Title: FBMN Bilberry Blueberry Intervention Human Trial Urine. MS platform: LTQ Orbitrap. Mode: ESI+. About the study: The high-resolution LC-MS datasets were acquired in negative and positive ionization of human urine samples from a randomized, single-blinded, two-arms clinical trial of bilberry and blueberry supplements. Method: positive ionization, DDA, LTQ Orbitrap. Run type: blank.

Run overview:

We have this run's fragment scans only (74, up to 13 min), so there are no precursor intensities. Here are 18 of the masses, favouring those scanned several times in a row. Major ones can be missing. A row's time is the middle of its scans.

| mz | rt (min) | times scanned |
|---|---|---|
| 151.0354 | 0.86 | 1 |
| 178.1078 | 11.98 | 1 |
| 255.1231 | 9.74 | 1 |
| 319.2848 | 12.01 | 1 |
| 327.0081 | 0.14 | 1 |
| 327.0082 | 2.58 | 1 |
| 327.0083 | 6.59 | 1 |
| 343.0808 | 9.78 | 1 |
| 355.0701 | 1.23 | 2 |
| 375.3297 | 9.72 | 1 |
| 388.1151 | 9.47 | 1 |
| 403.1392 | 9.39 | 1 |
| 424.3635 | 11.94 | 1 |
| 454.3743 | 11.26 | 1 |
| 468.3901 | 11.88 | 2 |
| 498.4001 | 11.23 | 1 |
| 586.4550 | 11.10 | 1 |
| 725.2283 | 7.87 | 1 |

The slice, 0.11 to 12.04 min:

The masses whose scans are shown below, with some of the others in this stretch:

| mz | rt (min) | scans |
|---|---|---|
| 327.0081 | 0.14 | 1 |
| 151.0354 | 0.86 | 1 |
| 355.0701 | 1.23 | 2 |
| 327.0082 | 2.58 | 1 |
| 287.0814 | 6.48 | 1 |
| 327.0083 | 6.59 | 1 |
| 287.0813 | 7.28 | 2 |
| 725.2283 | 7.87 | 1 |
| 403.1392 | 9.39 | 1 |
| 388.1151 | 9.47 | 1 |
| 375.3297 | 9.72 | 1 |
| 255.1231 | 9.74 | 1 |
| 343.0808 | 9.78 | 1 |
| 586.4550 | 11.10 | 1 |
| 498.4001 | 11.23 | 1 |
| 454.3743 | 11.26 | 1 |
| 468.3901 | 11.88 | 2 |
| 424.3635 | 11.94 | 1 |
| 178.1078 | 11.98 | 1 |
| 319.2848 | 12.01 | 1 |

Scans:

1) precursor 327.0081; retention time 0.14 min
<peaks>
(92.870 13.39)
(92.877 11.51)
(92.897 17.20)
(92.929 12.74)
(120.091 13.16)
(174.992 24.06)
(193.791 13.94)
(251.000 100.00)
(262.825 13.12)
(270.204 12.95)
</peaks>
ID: Ion formula C9H19Cl3O4P+; adduct and structure open. Much of the strong signal is not assigned to this ion.

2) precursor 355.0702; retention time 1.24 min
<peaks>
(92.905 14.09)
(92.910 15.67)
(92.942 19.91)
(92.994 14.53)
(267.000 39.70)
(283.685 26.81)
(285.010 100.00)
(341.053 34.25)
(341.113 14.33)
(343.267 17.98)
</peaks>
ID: Likely siloxane background ion. A better scan would help confirm this.

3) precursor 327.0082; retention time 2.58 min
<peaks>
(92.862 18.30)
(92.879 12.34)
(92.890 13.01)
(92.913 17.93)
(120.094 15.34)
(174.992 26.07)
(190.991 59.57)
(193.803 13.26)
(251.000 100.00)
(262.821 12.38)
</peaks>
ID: Best ion formula, uncertain: C9H19Cl3O4P+.

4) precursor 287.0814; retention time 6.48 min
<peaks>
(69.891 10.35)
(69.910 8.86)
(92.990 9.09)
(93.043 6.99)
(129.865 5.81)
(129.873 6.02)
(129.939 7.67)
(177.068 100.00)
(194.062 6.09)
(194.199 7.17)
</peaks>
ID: Best ion formula, uncertain: C9H21O6P2+. A better scan would help confirm this.
Possible structures for C9H20O6P2 [M+H]+ (probability):
CCC1(COP(C)(=O)OC)COP(C)(=O)OC1 (0.37)
something else (0.63)

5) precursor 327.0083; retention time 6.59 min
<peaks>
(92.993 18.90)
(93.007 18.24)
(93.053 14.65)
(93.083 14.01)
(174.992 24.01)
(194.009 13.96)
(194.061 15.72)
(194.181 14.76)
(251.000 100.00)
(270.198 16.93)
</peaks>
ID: Best ion formula, uncertain: C9H19Cl3O4P+.

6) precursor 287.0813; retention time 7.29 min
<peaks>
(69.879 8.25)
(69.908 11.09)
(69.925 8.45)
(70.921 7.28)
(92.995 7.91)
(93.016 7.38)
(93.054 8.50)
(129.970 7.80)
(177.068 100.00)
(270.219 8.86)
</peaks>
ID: Likely formula C9H20O6P2 ([M+H]+, ion C9H21O6P2+). A better scan would help confirm this.
Possible structures for C9H20O6P2 [M+H]+ (probability):
CCC1(COP(C)(=O)OC)COP(C)(=O)OC1 (0.27)
something else (0.73)

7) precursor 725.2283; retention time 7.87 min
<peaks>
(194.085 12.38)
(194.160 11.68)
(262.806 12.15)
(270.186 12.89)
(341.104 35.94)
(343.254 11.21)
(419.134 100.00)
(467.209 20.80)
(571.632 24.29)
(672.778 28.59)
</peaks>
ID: Likely formula C33H40O18 ([M+H]+, ion C33H41O18+).

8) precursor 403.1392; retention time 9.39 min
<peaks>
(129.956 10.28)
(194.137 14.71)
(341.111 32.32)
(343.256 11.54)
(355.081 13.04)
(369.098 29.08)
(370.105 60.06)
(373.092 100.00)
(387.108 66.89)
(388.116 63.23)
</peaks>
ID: Likely formula C21H22O8 ([M+H]+, ion C21H23O8+).

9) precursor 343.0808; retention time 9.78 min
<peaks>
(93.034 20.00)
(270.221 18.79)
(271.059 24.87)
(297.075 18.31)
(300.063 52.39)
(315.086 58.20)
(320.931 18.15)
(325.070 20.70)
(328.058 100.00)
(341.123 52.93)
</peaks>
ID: Ion formula C18H15O7+; adduct and structure open. Much of the strong signal is not assigned to this ion.

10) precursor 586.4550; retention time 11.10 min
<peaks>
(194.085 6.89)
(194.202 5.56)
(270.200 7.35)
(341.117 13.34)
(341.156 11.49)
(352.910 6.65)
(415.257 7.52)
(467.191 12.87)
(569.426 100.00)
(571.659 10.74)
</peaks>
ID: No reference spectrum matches. Ranked ion formulas (unconfirmed): C33H61N3NaO4+ 0.96. If right, neutral C33H61N3O4, [M+Na]+.

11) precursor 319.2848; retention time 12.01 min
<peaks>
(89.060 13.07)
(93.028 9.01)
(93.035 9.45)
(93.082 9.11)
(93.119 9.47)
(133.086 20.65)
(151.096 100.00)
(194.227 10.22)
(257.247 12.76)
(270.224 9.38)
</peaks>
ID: Likely formula C18H38O4 ([M+H]+, ion C18H39O4+). A better scan would help confirm this.

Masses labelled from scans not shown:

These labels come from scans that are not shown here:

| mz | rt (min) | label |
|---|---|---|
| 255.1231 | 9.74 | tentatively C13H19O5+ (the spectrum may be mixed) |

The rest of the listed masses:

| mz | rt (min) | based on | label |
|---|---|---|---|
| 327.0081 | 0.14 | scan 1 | probably C9H19Cl3O4P+ (the spectrum may be mixed) |
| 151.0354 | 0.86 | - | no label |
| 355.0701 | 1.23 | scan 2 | probably a siloxane background ion |
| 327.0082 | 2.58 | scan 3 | tentatively C9H19Cl3O4P+ |
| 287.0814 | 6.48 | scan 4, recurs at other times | tentatively C9H21O6P2+ (perhaps background, or a peak's tail) |
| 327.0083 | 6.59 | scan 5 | tentatively C9H19Cl3O4P+ |
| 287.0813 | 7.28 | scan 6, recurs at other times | probably C9H20O6P2 [M+H]+ (perhaps background, or a peak's tail) |
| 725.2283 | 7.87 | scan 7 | probably C33H40O18 [M+H]+ |
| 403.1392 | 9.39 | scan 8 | probably C21H22O8 [M+H]+ |
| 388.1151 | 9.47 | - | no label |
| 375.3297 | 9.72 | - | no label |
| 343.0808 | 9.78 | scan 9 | probably C18H15O7+ (the spectrum may be mixed) |
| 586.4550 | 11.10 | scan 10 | no label |
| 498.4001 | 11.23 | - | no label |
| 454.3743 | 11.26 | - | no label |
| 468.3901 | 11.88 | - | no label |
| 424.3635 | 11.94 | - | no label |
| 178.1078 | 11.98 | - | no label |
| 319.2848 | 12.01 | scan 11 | probably C18H38O4 [M+H]+ |